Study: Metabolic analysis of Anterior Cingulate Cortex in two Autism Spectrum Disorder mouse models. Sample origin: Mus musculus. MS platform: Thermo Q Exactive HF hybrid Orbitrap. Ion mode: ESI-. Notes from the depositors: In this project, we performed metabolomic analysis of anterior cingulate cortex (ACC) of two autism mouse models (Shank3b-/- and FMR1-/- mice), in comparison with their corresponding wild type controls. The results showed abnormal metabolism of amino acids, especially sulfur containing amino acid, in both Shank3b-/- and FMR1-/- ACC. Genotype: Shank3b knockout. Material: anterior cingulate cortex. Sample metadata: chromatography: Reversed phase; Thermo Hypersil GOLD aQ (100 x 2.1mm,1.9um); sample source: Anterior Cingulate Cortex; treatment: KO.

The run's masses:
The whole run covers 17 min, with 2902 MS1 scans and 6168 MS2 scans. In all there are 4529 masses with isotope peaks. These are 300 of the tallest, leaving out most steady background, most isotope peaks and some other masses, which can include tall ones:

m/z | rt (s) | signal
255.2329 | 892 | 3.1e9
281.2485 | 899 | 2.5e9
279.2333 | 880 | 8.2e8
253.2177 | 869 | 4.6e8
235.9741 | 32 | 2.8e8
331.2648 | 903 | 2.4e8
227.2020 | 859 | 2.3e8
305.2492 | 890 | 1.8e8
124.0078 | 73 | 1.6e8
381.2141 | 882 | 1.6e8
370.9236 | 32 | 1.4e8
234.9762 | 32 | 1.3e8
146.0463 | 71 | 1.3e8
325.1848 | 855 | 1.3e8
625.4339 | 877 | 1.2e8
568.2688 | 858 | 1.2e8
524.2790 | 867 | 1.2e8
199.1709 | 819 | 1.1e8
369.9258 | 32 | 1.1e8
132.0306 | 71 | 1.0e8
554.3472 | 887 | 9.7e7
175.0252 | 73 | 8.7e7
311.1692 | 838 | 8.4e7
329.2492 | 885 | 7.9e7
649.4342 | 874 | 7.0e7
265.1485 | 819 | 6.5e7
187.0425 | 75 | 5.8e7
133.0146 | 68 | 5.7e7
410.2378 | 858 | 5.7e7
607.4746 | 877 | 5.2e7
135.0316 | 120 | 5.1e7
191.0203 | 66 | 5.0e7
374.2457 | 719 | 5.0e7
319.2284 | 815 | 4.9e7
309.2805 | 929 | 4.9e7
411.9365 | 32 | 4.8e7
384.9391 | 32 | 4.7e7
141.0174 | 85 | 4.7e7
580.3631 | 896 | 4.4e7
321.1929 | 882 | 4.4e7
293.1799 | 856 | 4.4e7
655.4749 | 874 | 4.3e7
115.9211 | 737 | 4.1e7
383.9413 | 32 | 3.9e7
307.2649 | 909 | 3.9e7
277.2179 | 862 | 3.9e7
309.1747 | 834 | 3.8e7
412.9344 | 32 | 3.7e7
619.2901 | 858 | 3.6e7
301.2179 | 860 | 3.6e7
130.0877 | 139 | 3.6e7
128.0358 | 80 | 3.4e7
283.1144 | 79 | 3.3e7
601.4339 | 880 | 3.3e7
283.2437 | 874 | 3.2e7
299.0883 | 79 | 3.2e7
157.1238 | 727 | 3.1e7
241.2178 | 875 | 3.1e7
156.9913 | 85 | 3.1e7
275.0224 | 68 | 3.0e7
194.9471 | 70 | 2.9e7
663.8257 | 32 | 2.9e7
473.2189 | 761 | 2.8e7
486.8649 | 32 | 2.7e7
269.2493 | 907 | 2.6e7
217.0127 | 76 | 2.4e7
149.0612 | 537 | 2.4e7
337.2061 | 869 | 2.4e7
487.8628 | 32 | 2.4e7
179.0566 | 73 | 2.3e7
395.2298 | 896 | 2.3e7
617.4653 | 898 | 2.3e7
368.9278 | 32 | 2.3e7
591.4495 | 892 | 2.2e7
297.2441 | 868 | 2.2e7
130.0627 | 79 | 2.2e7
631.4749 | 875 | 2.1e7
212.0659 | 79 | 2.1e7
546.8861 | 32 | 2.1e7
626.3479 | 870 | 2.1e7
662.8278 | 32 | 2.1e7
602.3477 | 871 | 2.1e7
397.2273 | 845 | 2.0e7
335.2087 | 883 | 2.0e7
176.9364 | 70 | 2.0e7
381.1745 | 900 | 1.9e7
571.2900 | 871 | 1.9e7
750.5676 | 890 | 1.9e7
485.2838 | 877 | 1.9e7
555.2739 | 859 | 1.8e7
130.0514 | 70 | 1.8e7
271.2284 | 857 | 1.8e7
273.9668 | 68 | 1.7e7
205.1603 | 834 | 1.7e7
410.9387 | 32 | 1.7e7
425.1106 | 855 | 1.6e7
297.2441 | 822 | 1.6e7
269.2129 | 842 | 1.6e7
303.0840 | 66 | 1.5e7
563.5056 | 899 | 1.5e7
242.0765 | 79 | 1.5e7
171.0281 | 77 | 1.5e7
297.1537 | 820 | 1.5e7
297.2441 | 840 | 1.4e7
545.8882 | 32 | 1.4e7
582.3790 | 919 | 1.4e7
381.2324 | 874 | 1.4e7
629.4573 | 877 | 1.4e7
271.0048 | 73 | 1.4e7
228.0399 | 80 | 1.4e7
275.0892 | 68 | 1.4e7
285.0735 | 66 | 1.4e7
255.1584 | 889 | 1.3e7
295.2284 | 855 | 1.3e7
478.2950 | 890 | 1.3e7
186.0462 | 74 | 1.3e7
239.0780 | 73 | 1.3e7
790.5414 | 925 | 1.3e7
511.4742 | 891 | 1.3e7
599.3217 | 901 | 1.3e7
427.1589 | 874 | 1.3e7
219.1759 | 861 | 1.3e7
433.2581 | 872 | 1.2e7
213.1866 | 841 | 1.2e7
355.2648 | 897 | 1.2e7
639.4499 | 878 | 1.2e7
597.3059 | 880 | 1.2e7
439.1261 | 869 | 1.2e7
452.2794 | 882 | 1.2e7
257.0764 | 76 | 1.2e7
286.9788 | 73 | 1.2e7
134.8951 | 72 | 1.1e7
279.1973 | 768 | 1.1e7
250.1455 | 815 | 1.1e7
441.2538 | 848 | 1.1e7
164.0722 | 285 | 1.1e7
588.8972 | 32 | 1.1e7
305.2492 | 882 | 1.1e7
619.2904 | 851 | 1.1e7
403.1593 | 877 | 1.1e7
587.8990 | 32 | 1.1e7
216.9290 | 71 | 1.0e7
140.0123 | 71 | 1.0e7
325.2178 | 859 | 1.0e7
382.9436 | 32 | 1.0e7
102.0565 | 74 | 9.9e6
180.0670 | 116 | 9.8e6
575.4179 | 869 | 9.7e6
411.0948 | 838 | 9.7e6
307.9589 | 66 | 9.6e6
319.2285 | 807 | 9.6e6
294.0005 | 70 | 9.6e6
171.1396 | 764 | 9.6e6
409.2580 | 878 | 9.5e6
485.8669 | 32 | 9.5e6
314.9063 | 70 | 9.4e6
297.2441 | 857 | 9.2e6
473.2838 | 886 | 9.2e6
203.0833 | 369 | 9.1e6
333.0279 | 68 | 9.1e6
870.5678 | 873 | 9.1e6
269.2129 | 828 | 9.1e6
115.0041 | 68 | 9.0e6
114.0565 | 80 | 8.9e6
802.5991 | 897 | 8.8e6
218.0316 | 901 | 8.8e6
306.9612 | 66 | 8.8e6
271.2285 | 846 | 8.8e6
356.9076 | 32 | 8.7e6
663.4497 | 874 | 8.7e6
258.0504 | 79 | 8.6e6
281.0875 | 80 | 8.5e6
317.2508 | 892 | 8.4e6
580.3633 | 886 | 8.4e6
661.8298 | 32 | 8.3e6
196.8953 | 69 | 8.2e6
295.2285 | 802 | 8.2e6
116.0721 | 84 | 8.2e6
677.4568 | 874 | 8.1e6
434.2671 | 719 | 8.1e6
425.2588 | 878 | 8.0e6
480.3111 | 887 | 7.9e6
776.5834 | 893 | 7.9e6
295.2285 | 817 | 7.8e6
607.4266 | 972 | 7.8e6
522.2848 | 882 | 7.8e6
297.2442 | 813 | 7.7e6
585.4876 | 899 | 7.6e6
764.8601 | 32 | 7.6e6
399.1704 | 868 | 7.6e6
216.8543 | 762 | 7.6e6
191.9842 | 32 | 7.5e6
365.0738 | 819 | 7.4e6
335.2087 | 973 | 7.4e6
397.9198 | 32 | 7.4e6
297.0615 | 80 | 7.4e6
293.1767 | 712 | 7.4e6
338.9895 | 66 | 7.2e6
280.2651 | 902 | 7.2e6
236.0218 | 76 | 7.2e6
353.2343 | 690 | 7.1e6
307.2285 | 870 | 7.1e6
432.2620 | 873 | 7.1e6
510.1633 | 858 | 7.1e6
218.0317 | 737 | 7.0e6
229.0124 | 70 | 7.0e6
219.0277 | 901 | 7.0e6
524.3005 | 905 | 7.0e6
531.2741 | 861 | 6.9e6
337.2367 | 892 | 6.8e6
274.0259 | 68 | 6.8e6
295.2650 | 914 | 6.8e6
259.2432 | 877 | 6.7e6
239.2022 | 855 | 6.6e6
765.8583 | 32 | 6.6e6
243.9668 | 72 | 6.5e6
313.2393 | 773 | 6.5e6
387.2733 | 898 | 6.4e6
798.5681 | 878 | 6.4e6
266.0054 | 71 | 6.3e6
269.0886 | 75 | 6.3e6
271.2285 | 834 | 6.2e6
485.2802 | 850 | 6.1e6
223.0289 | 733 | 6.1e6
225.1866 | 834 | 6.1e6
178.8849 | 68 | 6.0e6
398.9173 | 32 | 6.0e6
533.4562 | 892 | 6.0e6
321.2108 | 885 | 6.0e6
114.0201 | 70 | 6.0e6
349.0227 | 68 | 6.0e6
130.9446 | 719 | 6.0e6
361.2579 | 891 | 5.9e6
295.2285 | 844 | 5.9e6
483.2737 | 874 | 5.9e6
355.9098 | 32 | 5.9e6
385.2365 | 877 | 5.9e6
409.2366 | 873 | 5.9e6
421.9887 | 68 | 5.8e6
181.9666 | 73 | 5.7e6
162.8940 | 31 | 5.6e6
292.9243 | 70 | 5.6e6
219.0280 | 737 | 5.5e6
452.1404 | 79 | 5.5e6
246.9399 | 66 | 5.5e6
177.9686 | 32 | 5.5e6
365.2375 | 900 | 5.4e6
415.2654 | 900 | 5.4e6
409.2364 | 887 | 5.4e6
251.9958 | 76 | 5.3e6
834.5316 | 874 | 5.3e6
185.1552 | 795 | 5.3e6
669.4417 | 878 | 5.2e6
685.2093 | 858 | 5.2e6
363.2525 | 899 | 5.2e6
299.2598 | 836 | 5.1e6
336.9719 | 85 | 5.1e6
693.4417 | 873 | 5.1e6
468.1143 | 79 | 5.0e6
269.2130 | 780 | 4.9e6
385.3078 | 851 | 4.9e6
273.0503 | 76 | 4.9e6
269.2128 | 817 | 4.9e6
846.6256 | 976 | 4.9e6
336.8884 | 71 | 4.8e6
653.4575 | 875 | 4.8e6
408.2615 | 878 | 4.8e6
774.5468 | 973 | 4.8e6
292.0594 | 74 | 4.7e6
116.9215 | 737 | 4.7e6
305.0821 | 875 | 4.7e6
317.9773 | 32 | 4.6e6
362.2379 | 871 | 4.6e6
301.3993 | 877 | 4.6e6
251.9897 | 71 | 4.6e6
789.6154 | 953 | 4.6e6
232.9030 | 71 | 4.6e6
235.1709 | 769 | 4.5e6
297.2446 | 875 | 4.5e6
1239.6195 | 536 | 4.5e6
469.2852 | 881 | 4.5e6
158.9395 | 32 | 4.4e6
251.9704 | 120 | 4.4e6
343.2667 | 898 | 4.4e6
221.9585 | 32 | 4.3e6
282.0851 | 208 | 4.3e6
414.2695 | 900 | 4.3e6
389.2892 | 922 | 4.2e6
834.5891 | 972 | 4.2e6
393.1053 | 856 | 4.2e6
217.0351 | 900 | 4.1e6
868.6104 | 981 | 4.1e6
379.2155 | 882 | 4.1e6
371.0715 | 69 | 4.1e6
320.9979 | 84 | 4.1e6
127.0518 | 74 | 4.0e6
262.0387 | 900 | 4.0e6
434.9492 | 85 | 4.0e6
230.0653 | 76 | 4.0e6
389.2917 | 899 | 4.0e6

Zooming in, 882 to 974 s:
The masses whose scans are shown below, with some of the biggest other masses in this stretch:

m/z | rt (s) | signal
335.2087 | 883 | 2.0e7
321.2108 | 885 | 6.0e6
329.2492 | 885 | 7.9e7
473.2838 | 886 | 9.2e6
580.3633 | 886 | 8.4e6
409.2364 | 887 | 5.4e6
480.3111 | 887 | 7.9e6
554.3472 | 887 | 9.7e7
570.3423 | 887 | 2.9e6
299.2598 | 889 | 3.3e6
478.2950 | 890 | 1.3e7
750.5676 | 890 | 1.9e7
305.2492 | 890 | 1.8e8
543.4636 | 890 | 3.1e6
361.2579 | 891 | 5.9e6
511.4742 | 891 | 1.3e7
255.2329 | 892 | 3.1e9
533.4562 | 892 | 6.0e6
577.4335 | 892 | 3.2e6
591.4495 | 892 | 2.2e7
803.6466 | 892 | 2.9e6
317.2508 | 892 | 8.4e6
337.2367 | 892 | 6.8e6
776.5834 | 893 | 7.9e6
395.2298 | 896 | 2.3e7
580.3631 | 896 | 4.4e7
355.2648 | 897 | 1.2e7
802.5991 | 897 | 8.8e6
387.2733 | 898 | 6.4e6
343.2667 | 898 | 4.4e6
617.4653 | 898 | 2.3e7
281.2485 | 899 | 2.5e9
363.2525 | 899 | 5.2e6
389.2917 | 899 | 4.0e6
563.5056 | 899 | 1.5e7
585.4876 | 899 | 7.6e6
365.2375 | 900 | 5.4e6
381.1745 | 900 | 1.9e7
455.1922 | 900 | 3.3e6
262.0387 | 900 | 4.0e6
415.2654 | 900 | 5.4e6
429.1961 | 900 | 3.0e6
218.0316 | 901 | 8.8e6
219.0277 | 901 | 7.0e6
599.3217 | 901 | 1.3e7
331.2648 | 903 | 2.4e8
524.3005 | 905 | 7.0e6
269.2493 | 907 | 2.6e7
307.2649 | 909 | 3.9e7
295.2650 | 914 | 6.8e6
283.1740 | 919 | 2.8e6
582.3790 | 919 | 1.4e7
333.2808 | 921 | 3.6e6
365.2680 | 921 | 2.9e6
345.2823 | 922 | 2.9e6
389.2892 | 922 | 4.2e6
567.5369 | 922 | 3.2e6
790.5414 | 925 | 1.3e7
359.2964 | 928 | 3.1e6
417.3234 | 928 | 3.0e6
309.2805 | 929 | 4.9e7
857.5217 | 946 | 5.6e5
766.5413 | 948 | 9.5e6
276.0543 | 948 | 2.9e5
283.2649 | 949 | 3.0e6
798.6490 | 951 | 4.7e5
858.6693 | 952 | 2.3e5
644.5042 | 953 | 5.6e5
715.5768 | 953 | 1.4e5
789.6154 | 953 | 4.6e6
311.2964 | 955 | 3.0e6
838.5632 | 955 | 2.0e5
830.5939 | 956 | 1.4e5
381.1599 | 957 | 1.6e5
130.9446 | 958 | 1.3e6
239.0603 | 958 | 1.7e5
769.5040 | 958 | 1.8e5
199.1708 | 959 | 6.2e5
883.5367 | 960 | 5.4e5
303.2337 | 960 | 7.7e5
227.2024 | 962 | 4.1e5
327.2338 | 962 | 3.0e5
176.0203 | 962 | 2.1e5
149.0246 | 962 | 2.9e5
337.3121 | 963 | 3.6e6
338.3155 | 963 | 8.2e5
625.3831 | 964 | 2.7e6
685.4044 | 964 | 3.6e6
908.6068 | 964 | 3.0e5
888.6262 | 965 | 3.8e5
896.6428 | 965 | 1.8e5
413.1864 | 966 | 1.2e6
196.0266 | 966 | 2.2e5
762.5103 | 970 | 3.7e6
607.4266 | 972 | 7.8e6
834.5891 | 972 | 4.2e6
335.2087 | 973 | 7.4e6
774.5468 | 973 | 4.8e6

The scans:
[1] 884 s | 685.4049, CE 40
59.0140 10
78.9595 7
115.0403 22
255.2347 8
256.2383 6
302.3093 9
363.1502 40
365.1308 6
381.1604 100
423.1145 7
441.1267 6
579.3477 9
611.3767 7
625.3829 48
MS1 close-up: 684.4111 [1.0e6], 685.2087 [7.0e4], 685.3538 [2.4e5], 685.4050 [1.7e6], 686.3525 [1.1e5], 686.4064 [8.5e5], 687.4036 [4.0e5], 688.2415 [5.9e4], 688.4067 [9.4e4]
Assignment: Mass differences fit C2H4O2 to 625.3829. No formula scored well. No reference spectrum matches.

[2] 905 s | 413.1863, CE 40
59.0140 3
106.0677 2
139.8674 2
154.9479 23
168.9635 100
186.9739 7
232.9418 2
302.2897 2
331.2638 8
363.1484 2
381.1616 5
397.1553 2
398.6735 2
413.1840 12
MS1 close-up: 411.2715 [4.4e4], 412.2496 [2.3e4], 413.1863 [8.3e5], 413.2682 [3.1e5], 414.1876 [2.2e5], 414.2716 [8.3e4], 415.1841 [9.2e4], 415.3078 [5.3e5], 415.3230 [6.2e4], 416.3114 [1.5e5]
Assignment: Formula candidates: C17H33O9S- 0.11. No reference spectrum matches.

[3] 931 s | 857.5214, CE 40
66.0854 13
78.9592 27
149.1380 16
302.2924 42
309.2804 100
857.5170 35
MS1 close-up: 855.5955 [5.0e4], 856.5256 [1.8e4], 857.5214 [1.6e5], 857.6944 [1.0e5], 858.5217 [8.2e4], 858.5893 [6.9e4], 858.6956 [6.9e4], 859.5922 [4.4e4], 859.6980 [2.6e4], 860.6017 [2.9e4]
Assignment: Best ion formula, uncertain: C45H78O13P-. Estimated probability 0.55. Likely class: Glycerophospholipids.
Annotated peaks: 78.9592 = O3P-; 309.2804 = C20H37O2-; 857.5170 = C45H78O13P- (precursor)

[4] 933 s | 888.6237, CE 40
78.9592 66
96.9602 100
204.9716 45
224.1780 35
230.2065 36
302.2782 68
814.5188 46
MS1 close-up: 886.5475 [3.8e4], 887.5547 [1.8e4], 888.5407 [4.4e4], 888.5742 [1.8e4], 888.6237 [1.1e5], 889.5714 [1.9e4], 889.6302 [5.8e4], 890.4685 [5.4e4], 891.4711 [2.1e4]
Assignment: Best ion formula, uncertain: C48H90NO11S-. This scan alone may not settle the call.

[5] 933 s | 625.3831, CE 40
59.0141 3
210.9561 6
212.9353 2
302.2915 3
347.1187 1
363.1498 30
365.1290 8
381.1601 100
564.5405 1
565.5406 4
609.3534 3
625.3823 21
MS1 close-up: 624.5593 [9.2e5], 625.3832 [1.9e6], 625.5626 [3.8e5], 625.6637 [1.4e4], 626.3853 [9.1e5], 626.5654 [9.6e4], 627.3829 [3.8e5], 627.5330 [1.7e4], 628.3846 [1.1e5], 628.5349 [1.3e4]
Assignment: Formula candidates: C31H61O8S2- 0.50; C33H58N2O5PS- 0.50. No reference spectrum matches.

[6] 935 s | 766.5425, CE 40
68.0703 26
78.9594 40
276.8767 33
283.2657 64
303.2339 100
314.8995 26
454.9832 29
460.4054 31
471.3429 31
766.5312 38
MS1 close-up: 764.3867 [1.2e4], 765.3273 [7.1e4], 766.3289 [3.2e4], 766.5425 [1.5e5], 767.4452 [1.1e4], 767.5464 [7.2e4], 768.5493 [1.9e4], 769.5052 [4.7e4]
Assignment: Ion C43H77NO8P-, likely [M-H]- of C43H78NO8P; structure open. Estimated probability 0.80. Likely class: Glycerophospholipids.
Annotated peaks: 78.9594 = O3P-; 283.2657 = C18H35O2-; 303.2339 = C20H31O2-

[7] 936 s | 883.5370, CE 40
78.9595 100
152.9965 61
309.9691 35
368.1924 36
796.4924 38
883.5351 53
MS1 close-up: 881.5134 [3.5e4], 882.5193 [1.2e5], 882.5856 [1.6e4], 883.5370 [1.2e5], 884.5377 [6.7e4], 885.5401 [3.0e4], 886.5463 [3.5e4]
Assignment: Best ion formula, uncertain: C47H80O13P-. Estimated probability 0.81.
Annotated peaks: 78.9595 = O3P-; 152.9965 = C3H6O5P-; 796.4924 = C43H73O11P-•; 883.5351 = C47H80O13P- (precursor)
Ranked candidates for C47H81O13P [M-H]-: CCC(C(=O)OCCCCOP(C)(C)=O)C1CCC(C)C(C(C)C(O)C(C)C(=O)C(CC)C2OC3(C=CC(O)C4(CCC(C)(C5CCC(C)(O)C(C)O5)O4)O3)C(C)CC2C)O1 (9%); something else (91%)

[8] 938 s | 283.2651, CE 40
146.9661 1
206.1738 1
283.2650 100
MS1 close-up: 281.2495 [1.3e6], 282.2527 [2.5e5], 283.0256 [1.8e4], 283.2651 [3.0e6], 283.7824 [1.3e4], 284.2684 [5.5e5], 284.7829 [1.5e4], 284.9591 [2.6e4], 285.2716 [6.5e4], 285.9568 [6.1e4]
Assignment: Best ion formula, uncertain: C18H35O2-. This scan alone may not settle the call.

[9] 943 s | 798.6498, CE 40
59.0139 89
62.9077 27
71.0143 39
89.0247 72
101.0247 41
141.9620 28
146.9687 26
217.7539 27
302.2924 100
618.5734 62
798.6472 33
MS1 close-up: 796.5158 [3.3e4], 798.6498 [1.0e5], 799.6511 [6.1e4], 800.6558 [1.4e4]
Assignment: The ion is C46H88NO9-. This scan alone may not settle the call.

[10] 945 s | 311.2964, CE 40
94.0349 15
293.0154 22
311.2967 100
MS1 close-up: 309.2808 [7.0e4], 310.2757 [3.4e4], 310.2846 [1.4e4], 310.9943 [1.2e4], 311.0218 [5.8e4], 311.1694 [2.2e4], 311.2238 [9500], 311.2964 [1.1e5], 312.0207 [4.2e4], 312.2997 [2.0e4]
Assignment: The ion is C20H39O2-. This scan alone may not settle the call. The spectrum may be mixed.

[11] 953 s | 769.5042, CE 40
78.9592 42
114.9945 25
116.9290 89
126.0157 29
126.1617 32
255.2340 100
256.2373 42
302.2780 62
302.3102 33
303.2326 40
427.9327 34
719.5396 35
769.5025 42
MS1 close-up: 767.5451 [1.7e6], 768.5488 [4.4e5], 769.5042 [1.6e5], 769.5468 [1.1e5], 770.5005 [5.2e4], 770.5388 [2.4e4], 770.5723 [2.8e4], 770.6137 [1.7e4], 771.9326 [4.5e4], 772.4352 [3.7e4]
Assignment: The ion is C42H74O10P-. This scan alone may not settle the call.

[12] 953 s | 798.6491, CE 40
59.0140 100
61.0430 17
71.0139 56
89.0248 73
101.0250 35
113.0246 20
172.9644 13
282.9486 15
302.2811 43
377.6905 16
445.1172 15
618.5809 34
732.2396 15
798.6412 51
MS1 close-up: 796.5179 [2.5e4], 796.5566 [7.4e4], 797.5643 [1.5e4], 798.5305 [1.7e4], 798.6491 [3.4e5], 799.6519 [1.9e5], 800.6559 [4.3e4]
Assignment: No formula scored well. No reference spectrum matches.

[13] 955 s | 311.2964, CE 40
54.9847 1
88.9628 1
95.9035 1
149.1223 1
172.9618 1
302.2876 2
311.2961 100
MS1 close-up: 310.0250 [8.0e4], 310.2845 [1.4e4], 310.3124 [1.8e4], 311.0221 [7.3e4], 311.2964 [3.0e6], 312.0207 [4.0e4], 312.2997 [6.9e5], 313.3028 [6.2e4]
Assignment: Best ion formula, uncertain: C20H39O2-.

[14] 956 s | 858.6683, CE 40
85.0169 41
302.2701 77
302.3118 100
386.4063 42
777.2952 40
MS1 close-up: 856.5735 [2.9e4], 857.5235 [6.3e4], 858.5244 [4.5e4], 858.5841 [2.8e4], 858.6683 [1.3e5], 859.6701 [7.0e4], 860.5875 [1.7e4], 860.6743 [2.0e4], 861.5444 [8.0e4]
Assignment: Best ion formula, uncertain: C48H92NO11-. This scan alone may not settle the call. Some main peaks are unassigned, so the spectrum may be mixed.

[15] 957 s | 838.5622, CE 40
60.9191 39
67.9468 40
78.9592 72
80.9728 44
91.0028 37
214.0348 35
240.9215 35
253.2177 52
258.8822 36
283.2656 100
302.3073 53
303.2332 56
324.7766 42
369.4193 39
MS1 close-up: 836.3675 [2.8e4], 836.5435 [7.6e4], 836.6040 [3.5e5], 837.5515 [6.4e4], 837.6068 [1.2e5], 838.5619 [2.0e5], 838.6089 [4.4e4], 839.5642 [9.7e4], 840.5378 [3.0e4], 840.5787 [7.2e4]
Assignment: Ion C46H81NO10P-, likely [M+HCOO]- of C45H80NO8P; structure open.

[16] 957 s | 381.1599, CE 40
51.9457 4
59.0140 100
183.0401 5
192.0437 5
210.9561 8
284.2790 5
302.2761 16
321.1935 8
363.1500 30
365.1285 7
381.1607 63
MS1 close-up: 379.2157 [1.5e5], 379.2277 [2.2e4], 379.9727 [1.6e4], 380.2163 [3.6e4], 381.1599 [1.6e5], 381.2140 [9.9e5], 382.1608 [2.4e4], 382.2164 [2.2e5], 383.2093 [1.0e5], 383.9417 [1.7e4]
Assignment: Formula candidates: C16H29O8S- 0.82. If right, neutral C16H30O8S, [M-H]-. Under C16H29O8S-: peaks explained: 365.1285 C15H25O8S-, 363.1500 C16H27O7S-, 321.1935 C15H29O7-, 210.9561 C4H3O8S-, 59.0140 C2H3O2-. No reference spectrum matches. The spectrum may be mixed.

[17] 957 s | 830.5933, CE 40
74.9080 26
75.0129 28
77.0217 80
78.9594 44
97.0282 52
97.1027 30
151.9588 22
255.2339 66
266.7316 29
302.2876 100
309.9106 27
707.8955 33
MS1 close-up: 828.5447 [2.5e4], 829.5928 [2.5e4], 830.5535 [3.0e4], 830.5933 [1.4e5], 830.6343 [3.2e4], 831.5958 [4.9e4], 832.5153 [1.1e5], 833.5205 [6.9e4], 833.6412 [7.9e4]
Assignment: Best ion formula, uncertain: C45H85NO10P-.

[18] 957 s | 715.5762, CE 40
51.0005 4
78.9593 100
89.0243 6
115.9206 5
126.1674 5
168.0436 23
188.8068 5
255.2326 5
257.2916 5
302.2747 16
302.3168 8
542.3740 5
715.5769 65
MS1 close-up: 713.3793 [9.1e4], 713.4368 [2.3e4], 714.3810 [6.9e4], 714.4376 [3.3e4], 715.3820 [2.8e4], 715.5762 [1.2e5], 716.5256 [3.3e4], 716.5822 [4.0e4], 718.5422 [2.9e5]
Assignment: Likely the lipid SM 35:1;O2 (C40H81N2O6P, [M-H]-). Estimated probability 0.84.
Annotated peaks: 78.9593 = O3P-; 89.0243 = C3H5O3-; 168.0436 = C4H11NO4P-; 715.5769 = C40H80N2O6P- (precursor)

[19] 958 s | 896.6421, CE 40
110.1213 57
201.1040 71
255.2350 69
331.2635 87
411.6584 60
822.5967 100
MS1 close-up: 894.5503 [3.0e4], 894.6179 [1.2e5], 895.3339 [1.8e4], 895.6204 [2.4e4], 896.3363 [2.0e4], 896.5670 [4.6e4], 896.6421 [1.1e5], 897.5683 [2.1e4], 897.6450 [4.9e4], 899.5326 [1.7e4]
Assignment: Best ion formula, uncertain: C50H91NO10P-.

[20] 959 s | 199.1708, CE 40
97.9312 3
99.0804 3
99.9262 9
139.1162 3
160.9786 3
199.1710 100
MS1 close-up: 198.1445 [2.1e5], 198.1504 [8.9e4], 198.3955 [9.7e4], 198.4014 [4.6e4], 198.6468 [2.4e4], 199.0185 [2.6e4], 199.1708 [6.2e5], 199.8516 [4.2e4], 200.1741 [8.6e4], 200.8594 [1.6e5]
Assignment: The ion is C12H23O2-.

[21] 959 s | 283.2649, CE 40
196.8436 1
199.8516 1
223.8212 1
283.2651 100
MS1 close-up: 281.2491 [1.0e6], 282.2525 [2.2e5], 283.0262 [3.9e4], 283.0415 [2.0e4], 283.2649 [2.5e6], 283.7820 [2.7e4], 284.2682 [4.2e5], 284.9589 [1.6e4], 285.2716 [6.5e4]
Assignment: The ion is C18H35O2-. May be an in-source fragment.

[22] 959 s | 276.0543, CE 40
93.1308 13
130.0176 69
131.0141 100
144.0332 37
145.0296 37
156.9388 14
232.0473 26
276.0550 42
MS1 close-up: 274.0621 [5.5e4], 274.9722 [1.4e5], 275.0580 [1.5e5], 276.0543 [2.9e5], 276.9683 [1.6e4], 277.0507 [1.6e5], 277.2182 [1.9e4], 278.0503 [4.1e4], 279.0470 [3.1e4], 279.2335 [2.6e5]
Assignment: Formula candidates: C13H11ClN3O2- 0.10. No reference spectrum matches.

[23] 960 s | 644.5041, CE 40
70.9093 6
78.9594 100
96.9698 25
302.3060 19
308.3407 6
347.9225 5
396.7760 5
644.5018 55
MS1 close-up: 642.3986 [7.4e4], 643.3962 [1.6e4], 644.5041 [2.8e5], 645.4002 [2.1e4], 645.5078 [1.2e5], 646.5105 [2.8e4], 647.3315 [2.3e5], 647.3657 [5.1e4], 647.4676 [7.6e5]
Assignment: Ion C36H71NO6P-, likely [M-H]- of C36H72NO6P; structure open. Estimated probability 0.85. Likely class: Sphingolipids.
Annotated peaks: 78.9594 = O3P-; 96.9698 = H2O4P-; 644.5018 = C36H71NO6P- (precursor)

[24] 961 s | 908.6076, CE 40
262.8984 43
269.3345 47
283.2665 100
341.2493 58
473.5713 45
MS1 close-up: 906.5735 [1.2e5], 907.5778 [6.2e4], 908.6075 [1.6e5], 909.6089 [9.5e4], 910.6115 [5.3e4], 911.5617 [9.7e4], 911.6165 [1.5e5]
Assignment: The ion is C50H87NO11P-. This scan alone may not settle the call.

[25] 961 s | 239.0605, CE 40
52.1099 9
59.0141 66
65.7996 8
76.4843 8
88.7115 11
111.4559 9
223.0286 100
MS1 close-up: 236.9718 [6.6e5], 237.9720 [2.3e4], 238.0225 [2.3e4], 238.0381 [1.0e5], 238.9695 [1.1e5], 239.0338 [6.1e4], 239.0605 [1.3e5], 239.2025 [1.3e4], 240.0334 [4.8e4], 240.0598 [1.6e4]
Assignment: Best ion formula, uncertain: C8H15O6S-. Estimated probability 0.66. The spectrum may be mixed.
Annotated peaks: 59.0141 = C2H3O2- (loss of C6H12O4S); 223.0286 = C7H11O6S- (loss of CH4)

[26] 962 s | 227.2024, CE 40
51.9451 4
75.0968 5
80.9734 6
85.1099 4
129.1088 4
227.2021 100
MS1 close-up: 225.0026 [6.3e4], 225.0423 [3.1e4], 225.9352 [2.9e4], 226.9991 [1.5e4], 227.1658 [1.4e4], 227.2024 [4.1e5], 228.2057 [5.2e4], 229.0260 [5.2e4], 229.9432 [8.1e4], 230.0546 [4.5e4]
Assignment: The ion is C14H27O2-.

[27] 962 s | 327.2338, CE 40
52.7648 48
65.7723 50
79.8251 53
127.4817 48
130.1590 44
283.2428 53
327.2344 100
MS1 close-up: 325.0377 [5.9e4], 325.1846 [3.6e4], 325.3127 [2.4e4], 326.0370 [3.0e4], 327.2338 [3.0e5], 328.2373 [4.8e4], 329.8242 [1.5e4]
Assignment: Best ion formula, uncertain: C22H31O2-. This scan alone may not settle the call. Some main peaks are unassigned, so the spectrum may be mixed.

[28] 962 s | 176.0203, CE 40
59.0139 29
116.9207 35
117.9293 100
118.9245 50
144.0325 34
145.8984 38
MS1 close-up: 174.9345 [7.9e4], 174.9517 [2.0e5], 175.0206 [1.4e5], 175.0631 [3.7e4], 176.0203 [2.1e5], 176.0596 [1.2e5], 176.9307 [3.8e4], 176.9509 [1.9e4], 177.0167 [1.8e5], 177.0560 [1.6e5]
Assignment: Reads as inorganic or metal-containing ion. Estimated probability 0.80.

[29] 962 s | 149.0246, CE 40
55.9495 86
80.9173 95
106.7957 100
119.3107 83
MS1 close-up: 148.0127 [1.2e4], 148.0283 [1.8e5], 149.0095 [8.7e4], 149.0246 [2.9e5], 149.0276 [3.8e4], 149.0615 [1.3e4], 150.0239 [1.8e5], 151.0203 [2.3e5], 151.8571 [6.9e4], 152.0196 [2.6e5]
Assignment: Best ion formula, uncertain: C8H5O3-. This scan alone may not settle the call.

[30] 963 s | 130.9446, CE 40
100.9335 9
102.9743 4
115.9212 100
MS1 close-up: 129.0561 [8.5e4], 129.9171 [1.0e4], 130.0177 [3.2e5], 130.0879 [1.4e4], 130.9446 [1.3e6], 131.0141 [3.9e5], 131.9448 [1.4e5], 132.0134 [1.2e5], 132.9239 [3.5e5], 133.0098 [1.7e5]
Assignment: Reads as inorganic or metal-containing ion. This scan alone may not settle the call. Estimated probability 0.78.

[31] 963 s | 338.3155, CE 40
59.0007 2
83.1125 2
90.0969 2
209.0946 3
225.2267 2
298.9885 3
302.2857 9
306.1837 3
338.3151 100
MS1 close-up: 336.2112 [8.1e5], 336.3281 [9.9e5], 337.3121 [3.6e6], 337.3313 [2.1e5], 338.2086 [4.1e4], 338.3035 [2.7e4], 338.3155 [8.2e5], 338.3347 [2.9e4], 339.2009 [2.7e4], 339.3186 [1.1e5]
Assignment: Best ion formula, uncertain: C22H41O2-. What was isolated is the M+1 isotope of that ion.

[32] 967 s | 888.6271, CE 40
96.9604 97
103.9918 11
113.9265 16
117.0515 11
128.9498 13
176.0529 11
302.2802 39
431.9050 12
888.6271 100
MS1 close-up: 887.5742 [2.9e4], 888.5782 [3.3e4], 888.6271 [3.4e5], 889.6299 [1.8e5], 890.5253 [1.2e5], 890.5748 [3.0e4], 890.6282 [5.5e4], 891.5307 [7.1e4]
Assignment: Tentatively the lipid SHexCer 42:2;O2 (C48H91NO11S, [M-H]-).

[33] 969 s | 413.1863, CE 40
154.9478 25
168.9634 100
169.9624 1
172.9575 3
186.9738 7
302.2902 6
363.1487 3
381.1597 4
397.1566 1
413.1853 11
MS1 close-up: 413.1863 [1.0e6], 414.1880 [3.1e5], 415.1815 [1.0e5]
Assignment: Formula candidates: C17H33O9S- 0.09. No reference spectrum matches.

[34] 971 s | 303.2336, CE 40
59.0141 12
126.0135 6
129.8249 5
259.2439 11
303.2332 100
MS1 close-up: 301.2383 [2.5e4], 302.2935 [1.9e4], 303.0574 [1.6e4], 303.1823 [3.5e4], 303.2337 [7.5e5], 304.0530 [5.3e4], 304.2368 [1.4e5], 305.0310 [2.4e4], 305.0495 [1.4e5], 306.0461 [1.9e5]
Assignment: Ion C20H31O2-, likely [M-H]- of C20H32O2; structure open. Estimated probability 0.89. Likely class: Fatty Acyls.
Annotated peaks: 59.0141 = C2H3O2-; 259.2439 = C19H31- (loss of CO2); 303.2332 = C20H31O2- (precursor)

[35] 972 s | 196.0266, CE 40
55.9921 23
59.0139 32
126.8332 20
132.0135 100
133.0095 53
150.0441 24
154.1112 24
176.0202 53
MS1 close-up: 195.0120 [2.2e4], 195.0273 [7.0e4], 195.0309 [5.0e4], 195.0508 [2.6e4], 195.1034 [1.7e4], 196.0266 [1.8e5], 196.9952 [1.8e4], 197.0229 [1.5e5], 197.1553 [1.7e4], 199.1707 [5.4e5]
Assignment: Mass differences fit HF to 176.0202. No formula scored well. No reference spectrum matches.

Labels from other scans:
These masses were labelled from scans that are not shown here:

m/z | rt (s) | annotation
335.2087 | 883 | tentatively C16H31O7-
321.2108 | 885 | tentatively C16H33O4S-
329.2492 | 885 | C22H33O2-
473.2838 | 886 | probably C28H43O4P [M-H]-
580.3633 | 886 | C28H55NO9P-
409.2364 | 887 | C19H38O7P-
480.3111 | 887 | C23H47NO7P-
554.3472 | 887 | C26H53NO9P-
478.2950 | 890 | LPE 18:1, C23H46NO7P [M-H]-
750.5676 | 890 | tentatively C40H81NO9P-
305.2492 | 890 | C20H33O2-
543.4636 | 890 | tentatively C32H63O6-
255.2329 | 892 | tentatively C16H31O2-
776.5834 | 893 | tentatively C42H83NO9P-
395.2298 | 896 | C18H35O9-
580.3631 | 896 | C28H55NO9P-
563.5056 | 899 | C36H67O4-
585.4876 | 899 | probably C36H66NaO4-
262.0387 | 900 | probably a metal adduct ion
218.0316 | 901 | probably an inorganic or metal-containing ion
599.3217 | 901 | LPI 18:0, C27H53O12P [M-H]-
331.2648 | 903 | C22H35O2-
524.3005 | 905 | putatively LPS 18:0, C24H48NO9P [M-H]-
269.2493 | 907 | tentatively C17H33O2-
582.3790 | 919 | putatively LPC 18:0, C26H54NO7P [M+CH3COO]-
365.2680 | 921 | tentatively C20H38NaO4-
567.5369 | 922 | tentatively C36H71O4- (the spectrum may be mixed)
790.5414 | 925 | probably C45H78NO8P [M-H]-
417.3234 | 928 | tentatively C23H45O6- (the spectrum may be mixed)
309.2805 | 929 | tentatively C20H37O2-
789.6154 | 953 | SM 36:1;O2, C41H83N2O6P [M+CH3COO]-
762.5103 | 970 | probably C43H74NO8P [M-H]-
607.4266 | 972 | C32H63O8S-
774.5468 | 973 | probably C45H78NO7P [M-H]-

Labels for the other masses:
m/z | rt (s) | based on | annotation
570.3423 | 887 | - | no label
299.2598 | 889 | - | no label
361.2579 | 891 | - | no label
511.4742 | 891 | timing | probably [2M-H]- of the molecule that gives 255.2329 (tentatively C16H32O2)
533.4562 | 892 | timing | probably [2M+Na-2H]- of the molecule that gives 255.2329 (tentatively C16H32O2)
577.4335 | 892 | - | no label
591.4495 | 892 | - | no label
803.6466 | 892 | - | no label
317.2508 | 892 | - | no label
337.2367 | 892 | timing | probably [M-H+CH3COONa]- of the molecule that gives 255.2329 (tentatively C16H32O2)
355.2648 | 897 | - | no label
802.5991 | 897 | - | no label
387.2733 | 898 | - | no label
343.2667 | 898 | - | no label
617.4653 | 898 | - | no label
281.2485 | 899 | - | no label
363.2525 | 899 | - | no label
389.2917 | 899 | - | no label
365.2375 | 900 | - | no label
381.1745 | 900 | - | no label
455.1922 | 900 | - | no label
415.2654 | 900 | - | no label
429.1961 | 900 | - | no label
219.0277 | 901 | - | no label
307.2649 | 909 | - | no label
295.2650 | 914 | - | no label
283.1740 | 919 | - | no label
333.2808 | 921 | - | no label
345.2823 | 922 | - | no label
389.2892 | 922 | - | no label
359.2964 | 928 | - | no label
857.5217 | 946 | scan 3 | tentatively C45H78O13P-
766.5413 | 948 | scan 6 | probably C43H78NO8P [M-H]-
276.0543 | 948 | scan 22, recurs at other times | no label (perhaps background, or a peak's tail)
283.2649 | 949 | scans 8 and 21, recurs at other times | tentatively C18H35O2- (perhaps background, or a peak's tail)
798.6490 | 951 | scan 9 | probably C46H88NO9-
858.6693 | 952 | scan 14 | tentatively C48H92NO11- (the spectrum may be mixed)
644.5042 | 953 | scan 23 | probably C36H72NO6P [M-H]-
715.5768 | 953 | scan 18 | likely SM 35:1;O2, C40H81N2O6P [M-H]-
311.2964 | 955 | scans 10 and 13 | probably C20H39O2- (the spectrum may be mixed)
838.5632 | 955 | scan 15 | probably C45H80NO8P [M+HCOO]-
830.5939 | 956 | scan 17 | tentatively C45H85NO10P-
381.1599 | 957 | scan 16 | no label
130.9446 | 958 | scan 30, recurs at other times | probably an inorganic or metal-containing ion (perhaps background, or a peak's tail)
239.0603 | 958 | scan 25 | tentatively C8H15O6S- (the spectrum may be mixed)
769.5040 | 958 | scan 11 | probably C42H74O10P-
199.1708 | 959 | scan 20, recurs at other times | probably C12H23O2- (perhaps background, or a peak's tail)
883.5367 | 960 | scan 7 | tentatively C47H80O13P-
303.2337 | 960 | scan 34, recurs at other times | probably C20H32O2 [M-H]- (perhaps background, or a peak's tail)
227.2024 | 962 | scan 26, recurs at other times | probably C14H27O2- (perhaps background, or a peak's tail)
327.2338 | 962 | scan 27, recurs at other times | tentatively C22H31O2- (the spectrum may be mixed) (perhaps background, or a peak's tail)
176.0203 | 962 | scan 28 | probably an inorganic or metal-containing ion
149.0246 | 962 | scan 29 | tentatively C8H5O3-
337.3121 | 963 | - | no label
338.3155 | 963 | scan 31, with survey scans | probably an isotope peak of 337.3121
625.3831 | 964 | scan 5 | no label
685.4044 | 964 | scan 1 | no label
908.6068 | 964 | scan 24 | probably C50H87NO11P-
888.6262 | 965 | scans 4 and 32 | tentatively SHexCer 42:2;O2, C48H91NO11S [M-H]-
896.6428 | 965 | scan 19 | tentatively C50H91NO10P-
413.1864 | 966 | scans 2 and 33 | no label
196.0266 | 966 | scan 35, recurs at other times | no label (perhaps background, or a peak's tail)
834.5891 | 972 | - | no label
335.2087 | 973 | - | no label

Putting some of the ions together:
- At 892 s, 4 masses probably come from one molecule, C16H32O2: 255.2329 [M-H]-, 337.2367 [M-H+CH3COONa]-, 511.4742 [2M-H]- and 533.4562 [2M+Na-2H]-.